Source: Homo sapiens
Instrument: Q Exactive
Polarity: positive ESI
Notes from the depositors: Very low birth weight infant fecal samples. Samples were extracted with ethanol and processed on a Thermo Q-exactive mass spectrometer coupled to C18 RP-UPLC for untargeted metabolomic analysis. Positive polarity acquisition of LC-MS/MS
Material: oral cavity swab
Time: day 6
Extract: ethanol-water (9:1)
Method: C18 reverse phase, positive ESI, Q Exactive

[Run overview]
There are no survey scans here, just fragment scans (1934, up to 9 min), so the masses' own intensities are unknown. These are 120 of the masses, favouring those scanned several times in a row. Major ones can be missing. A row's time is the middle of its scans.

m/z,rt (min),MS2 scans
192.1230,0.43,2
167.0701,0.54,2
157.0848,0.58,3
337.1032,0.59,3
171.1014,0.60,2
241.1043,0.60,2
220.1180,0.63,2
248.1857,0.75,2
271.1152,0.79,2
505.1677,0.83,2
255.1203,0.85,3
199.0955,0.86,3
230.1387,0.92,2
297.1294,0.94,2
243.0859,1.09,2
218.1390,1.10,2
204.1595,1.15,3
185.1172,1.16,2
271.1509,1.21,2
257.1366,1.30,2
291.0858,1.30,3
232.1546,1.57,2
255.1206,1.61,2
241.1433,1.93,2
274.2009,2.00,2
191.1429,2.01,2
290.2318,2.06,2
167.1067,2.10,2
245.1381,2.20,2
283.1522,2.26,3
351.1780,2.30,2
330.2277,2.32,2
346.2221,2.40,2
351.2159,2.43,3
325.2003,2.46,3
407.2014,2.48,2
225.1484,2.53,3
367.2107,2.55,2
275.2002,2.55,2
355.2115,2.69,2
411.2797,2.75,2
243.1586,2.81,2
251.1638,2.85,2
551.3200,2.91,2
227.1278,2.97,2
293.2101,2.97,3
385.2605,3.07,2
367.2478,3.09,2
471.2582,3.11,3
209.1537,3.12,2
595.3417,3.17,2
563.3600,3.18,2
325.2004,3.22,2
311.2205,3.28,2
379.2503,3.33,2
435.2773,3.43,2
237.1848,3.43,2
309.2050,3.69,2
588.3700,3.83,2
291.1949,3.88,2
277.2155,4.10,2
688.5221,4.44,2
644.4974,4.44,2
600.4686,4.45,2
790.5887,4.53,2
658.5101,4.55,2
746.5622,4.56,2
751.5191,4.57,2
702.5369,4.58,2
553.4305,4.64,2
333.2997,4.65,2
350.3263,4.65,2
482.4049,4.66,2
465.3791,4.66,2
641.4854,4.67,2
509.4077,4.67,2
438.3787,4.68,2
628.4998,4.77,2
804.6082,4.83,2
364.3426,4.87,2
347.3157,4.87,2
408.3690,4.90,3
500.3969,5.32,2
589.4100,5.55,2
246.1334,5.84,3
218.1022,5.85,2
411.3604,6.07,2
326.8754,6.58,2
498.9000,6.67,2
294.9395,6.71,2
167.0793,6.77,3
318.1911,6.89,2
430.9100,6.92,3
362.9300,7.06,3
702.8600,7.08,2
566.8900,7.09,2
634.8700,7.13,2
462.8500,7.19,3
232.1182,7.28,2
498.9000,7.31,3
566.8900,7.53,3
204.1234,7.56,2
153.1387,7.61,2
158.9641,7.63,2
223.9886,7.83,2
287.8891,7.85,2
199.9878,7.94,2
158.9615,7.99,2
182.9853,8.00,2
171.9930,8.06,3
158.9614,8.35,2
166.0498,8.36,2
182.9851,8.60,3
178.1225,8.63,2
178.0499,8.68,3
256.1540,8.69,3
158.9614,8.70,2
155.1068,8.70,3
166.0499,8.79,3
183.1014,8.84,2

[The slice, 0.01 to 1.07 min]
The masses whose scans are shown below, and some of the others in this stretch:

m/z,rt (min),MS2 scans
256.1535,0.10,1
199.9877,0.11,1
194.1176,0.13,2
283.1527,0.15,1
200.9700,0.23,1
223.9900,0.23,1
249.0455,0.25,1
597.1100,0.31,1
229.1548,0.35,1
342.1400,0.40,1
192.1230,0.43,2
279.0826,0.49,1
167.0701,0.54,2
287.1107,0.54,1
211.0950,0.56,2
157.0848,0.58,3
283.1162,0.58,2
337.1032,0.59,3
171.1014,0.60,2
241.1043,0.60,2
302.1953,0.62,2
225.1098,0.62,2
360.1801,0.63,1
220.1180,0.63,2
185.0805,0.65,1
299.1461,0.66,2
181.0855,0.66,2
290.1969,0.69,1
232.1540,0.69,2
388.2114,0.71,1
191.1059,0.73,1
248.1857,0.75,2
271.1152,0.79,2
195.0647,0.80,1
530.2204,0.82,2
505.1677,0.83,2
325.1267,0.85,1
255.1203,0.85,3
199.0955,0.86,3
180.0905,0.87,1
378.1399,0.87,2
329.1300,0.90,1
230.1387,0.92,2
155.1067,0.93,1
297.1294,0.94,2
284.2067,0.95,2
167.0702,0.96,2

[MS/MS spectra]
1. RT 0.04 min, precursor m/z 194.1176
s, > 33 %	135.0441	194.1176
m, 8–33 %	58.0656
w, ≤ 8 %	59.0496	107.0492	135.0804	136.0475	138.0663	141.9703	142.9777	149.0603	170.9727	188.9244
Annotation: Tentatively (4-carboxyphenyl)methyl-trimethylazanium, C[N+](C)(C)Cc1ccc(C(=O)O)cc1 or a related isomer (C11H16NO2, [M]+). Confidence 0.52.
Ranked candidates for C11H16NO2 [M]+: (4-carboxyphenyl)methyl-trimethylazanium, C[N+](C)(C)Cc1ccc(C(=O)O)cc1, p=39%; (3-carboxyphenyl)methyl-trimethylazanium, C[N+](C)(C)Cc1cccc(C(=O)O)c1, p=6%; something else, p=55%
Peak assignments: 58.0656: C3H8N+; 107.0492: C7H7O+; 135.0441: C8H7O2+; 194.1176: C11H16NO2+ precursor

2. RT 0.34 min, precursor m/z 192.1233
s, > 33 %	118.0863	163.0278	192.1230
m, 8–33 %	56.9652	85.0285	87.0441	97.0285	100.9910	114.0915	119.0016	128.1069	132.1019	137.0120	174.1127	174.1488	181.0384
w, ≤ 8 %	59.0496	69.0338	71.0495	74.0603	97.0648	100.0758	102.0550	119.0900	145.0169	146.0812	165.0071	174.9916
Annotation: Composition C8H18NO4+; not identified further. Confidence 1.00.
Peak assignments: 59.0496: C3H7O+; 69.0338: C4H5O+; 71.0495: C4H7O+; 85.0285: C4H5O2+; 87.0441: C4H7O2+; 97.0285: C5H5O2+; 97.0648: C6H9O+; 174.1127: C8H16NO3+; 192.1230: C8H18NO4+ precursor

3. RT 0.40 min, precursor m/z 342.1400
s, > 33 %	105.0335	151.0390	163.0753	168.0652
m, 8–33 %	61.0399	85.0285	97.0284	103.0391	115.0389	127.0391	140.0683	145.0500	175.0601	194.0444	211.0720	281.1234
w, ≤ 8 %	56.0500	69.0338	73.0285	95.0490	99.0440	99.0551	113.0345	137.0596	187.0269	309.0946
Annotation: Composition C12H24NO10+; not identified further. A better scan would help confirm this. Confidence 0.94.
Peak assignments: 69.0338: C4H5O+; 73.0285: C3H5O2+; 85.0285: C4H5O2+; 97.0284: C5H5O2+; 103.0391: C4H7O3+; 105.0335: C7H5O+; 115.0389: C5H7O3+; 127.0391: C6H7O3+; 145.0500: C6H9O4+; 151.0390: C8H7O3+; 163.0753: C10H11O2+; 168.0652: C8H10NO3+; 175.0601: C7H11O5+; 194.0444: C9H8NO4+; 281.1234: C11H21O8+

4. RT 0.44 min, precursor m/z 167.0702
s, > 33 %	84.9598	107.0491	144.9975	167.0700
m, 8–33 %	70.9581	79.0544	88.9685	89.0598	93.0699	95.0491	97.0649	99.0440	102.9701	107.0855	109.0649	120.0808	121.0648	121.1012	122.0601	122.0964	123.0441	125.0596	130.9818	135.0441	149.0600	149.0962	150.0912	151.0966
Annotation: Neutral losses: CH4O to 135.0441, C2H2O to 125.0596, CH2O2 to 121.0648, C2H4O2 to 107.0491. Small ions: 123.0441 C7H7O2+, 122.0601 C7H8NO+, 109.0649 C7H9O+, 107.0855 C8H11+, 97.0649 C6H9O+, 93.0699 C7H9+, 89.0598 C4H9O2+, 79.0544 C6H7+. Often a marker: 89.0598 (polyethylene glycol unit); isomers are possible.

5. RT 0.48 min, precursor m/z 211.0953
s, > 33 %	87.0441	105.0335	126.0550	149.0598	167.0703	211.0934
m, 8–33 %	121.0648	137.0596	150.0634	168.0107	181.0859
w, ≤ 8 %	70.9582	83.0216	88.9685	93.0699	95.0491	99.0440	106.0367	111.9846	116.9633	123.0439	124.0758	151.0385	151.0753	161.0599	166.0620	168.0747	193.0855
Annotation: Ion C11H15O4+, likely [M+H]+ of C11H14O4; structure open. Confidence 0.89.
Ranked candidates for C11H14O4 [M+H]+: 2-(2-Hydroxyethoxy)ethyl benzoate, O=C(OCCOCCO)c1ccccc1, p=48%; something else, p=52%
Peak assignments: 87.0441: C4H7O2+; 93.0699: C7H9+; 95.0491: C6H7O+; 99.0440: C5H7O2+; 105.0335: C7H5O+; 121.0648: C8H9O+; 123.0439: C7H7O2+; 137.0596: C8H9O2+; 149.0598: C9H9O2+; 151.0385: C8H7O3+; 167.0703: C9H11O3+; 181.0859: C10H13O3+

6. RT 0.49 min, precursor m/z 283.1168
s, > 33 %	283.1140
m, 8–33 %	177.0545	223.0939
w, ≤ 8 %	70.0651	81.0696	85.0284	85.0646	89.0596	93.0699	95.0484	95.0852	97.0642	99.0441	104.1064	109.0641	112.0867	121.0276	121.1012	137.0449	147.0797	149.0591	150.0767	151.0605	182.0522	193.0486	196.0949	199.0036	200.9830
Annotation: Small ions: 112.0867 C5H10N3+, 104.1064 C5H14NO+, 95.0852 C7H11+, 93.0699 C7H9+, 89.0596 C4H9O2+, 85.0284 C4H5O2+, 81.0696 C6H9+, 70.0651 C4H8N+. Often a marker: 104.1064 (choline), 89.0596 (polyethylene glycol unit), 70.0651 (proline immonium); isomers are possible.

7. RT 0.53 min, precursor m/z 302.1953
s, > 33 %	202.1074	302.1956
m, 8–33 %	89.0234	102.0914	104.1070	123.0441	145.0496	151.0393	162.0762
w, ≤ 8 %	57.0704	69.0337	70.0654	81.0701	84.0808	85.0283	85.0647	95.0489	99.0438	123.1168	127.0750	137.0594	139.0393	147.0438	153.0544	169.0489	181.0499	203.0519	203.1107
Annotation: Tentative composition C15H28NO5+. Confidence 0.56.
Ranked candidates for C15H27NO5 [M+H]+: CC1(C)CC(O)CC(C)(C)N1CCOC(=O)CCC(=O)O, p=22%; CC1(C)CC(O)CC(C)(C)N1CCOC(=O)CCOC=O, p=8%; something else, p=70%
Peak assignments: 57.0704: C4H9+; 70.0654: C4H8N+; 81.0701: C6H9+; 84.0808: C5H10N+; 85.0283: C4H5O2+; 85.0647: C5H9O+; 89.0234: C3H5O3+; 95.0489: C6H7O+; 99.0438: C5H7O2+; 102.0914: C5H12NO+; 104.1070: C5H14NO+; 123.0441: C7H7O2+; 123.1168: C9H15+; 137.0594: C8H9O2+; 139.0393: C7H7O3+; 145.0496: C6H9O4+; 147.0438: C9H7O2+; 151.0393: C8H7O3+; 153.0544: C8H9O3+; 162.0762: C6H12NO4+; 202.1074: C9H16NO4+; 302.1956: C15H28NO5+ precursor

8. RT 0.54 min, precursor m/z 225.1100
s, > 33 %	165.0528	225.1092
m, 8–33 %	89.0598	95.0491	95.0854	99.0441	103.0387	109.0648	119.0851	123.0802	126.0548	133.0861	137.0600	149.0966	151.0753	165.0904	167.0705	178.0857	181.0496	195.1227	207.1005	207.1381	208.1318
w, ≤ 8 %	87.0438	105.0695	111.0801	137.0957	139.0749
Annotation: Ion C10H18NaO4+, likely [M+Na]+ of C10H18O4; structure open. A better scan would help confirm this. Confidence 0.88.
Peak assignments: 87.0438: C4H7O2+; 89.0598: C4H9O2+; 95.0491: C6H7O+; 95.0854: C7H11+; 99.0441: C5H7O2+; 103.0387: C4H7O3+; 105.0695: C8H9+; 109.0648: C7H9O+; 111.0801: C7H11O+; 119.0851: C9H11+; 137.0600: C8H9O2+; 137.0957: C9H13O+; 139.0749: C8H11O2+; 149.0966: C10H13O+; 151.0753: C9H11O2+; 165.0528: C7H10NaO3+; 165.0904: C10H13O2+; 225.1092: C10H18NaO4+ precursor

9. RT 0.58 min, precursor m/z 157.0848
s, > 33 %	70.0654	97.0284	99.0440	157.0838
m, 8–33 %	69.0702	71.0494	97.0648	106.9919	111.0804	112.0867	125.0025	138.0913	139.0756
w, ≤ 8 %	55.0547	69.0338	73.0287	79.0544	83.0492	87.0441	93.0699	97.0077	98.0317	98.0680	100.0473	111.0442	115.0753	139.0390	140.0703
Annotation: Neutral losses: CH2O2 to 111.0804, C2H4O2 to 97.0648. Small ions: 112.0867 C5H10N3+, 93.0699 C7H9+, 87.0441 C4H7O2+, 83.0492 C5H7O+, 71.0494 C4H7O+, 69.0702 C5H9+.

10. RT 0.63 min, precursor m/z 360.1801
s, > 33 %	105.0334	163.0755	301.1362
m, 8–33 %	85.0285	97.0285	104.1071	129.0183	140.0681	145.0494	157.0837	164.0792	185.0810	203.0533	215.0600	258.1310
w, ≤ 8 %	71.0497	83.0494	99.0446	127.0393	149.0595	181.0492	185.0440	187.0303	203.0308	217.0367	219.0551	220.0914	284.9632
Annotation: Composition C20H26NO5+; not identified further. A better scan would help confirm this. Confidence 0.93.
Peak assignments: 85.0285: C4H5O2+; 97.0285: C5H5O2+; 104.1071: C5H14NO+; 105.0334: C7H5O+; 127.0393: C6H7O3+; 129.0183: C5H5O4+; 145.0494: C6H9O4+; 163.0755: C10H11O2+; 185.0810: C9H13O4+

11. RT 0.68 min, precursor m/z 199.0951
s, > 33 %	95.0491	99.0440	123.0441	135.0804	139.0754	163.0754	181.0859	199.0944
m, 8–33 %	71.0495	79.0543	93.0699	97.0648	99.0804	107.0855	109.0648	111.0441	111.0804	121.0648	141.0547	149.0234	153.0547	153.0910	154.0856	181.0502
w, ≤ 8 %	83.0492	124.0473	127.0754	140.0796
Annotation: Small ions: 141.0547 C7H9O3+, 107.0855 C8H11+, 93.0699 C7H9+, 83.0492 C5H7O+, 79.0543 C6H7+, 71.0495 C4H7O+.

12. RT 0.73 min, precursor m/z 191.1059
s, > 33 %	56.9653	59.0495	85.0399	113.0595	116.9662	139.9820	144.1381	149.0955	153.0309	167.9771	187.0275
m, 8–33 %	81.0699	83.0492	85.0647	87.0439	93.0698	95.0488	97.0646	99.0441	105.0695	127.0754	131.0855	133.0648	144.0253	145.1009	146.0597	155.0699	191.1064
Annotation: Tentative composition C12H15O2+. This ion alone may not settle the call.

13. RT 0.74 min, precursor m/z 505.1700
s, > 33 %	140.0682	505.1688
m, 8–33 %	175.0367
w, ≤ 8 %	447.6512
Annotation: Tentative composition C23H30NaO11+. A better scan would help confirm this.

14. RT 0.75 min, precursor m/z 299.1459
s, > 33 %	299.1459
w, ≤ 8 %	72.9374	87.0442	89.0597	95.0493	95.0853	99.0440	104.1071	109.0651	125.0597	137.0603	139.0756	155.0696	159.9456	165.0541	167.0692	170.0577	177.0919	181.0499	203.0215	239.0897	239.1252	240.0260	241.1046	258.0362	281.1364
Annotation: Tentative composition C13H24NaO6+. A better scan would help confirm this.

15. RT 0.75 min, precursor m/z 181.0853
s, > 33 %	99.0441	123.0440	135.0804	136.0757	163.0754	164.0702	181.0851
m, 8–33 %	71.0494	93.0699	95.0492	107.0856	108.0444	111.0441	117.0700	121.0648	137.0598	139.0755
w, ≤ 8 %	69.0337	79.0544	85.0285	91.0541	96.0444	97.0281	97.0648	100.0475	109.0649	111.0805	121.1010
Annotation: Composition C10H13O3+; not identified further. A better scan would help confirm this. Confidence 0.97.
Peak assignments: 69.0337: C4H5O+; 71.0494: C4H7O+; 79.0544: C6H7+; 85.0285: C4H5O2+; 91.0541: C7H7+; 93.0699: C7H9+; 95.0492: C6H7O+; 97.0281: C5H5O2+; 97.0648: C6H9O+; 99.0441: C5H7O2+; 107.0856: C8H11+; 109.0649: C7H9O+; 111.0441: C6H7O2+; 111.0805: C7H11O+; 117.0700: C9H9+; 121.0648: C8H9O+; 123.0440: C7H7O2+; 137.0598: C8H9O2+; 139.0755: C8H11O2+; 163.0754: C10H11O2+; 181.0851: C10H13O3+ precursor

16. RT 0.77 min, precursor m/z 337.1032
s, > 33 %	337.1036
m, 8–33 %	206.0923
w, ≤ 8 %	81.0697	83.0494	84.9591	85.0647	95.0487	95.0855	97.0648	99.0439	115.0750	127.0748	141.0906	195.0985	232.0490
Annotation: Tentative composition C18H18NaO5+. A better scan would help confirm this. Confidence 0.60.
Peak assignments: 81.0697: C6H9+; 83.0494: C5H7O+; 85.0647: C5H9O+; 95.0487: C6H7O+; 95.0855: C7H11+; 97.0648: C6H9O+; 99.0439: C5H7O2+; 115.0750: C6H11O2+; 127.0748: C7H11O2+; 141.0906: C8H13O2+; 232.0490: C14H9NaO2+•; 337.1036: C18H18NaO5+ precursor

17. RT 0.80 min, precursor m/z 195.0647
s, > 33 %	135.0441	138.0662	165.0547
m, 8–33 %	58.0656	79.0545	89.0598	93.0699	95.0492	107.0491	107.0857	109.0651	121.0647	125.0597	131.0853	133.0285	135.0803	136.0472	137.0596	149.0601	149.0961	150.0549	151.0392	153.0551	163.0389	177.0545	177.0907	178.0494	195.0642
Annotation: Ion C10H11O4+, likely [M+H]+ of C10H10O4; structure open. Confidence 0.78.
Peak assignments: 79.0545: C6H7+; 93.0699: C7H9+; 95.0492: C6H7O+; 107.0491: C7H7O+; 107.0857: C8H11+; 109.0651: C7H9O+; 121.0647: C8H9O+; 125.0597: C7H9O2+; 133.0285: C8H5O2+; 135.0441: C8H7O2+; 137.0596: C8H9O2+; 149.0601: C9H9O2+; 151.0392: C8H7O3+; 153.0551: C8H9O3+; 163.0389: C9H7O3+; 165.0547: C9H9O3+; 177.0545: C10H9O3+; 195.0642: C10H11O4+ precursor

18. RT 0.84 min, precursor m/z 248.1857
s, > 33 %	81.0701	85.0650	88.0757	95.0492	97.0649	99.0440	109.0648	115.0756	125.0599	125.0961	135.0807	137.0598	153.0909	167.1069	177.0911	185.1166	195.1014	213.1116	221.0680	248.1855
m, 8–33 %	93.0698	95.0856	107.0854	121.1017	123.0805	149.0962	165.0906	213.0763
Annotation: Composition C12H26NO4+; not identified further. A better scan would help confirm this. Confidence 0.93.
Peak assignments: 81.0701: C6H9+; 85.0650: C5H9O+; 93.0698: C7H9+; 95.0492: C6H7O+; 95.0856: C7H11+; 97.0649: C6H9O+; 99.0440: C5H7O2+; 107.0854: C8H11+; 109.0648: C7H9O+; 115.0756: C6H11O2+; 125.0599: C7H9O2+; 149.0962: C10H13O+; 153.0909: C9H13O2+; 167.1069: C10H15O2+; 185.1166: C10H17O3+; 248.1855: C12H26NO4+ precursor

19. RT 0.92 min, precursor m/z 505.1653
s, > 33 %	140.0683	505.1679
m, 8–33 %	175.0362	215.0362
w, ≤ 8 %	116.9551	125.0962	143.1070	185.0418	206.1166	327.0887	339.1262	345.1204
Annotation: Tentative composition C23H30NaO11+. This ion alone may not settle the call.

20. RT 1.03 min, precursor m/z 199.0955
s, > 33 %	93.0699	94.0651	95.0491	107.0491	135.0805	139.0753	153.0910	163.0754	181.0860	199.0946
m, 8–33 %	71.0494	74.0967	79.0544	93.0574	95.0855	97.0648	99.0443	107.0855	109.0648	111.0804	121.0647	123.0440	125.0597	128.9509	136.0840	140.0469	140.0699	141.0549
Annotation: Neutral losses: H2O to 181.0860, 2 H2O to 163.0754, CH2O2 to 153.0910, C2H4O2 to 139.0753. Small ions: 141.0549 C7H9O3+, 107.0855 C8H11+, 99.0443 C5H7O2+, 95.0855 C7H11+, 94.0651 C6H8N+, 93.0699 C7H9+, 79.0544 C6H7+, 71.0494 C4H7O+.

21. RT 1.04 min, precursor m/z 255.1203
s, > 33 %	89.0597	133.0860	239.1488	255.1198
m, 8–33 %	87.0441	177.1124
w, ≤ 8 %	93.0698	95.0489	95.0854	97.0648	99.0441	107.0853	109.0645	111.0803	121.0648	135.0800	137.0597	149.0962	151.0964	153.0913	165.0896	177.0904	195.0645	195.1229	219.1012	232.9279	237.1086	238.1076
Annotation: Ion C11H20NaO5+, likely [M+Na]+ of C11H20O5; structure open. A better scan would help confirm this. Confidence 0.75.
Peak assignments: 87.0441: C4H7O2+; 89.0597: C4H9O2+; 93.0698: C7H9+; 99.0441: C5H7O2+; 107.0853: C8H11+; 109.0645: C7H9O+; 151.0964: C6H15O4+; 177.0904: C11H13O2+; 177.1124: C8H17O4+; 195.1229: C8H19O5+; 255.1198: C11H20NaO5+ precursor

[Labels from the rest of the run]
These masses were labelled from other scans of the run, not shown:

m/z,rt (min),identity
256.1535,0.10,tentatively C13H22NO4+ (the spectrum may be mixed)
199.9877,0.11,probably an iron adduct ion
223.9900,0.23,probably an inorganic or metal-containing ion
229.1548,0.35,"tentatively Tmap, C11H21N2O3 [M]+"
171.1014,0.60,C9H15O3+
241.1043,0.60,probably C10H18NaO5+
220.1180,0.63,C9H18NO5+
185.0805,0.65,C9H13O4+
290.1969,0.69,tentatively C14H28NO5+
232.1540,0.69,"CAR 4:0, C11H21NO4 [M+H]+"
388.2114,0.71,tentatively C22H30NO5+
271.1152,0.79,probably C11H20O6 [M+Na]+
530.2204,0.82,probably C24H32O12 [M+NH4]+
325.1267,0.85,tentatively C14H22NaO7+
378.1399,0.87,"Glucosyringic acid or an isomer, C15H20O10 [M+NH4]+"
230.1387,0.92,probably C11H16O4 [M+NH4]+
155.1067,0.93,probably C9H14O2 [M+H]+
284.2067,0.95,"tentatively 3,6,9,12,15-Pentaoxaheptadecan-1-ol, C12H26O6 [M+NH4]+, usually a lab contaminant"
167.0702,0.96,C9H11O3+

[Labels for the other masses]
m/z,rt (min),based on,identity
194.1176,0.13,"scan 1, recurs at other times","tentatively (4-carboxyphenyl)methyl-trimethylazanium or an isomer, C11H16NO2 [M]+, usually a lab contaminant (perhaps background, or a peak's tail)"
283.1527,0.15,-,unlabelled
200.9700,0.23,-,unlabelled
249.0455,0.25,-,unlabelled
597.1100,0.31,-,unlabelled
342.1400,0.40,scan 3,probably C12H24NO10+
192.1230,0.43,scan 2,C8H18NO4+
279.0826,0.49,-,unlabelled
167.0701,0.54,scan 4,unlabelled
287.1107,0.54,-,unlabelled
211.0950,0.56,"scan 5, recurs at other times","probably C11H14O4 [M+H]+ (perhaps background, or a peak's tail)"
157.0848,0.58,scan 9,unlabelled
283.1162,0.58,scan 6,unlabelled
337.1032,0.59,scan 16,tentatively C18H18NaO5+
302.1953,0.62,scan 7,tentatively C15H28NO5+
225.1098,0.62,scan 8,probably C10H18O4 [M+Na]+
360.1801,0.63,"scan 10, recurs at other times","probably C20H26NO5+ (perhaps background, or a peak's tail)"
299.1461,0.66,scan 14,tentatively C13H24NaO6+
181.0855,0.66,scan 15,probably C10H13O3+
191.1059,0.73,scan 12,tentatively C12H15O2+
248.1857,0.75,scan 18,probably C12H26NO4+
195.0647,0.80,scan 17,probably C10H10O4 [M+H]+
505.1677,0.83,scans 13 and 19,tentatively C23H30NaO11+
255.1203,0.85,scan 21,probably C11H20O5 [M+Na]+
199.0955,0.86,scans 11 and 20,unlabelled
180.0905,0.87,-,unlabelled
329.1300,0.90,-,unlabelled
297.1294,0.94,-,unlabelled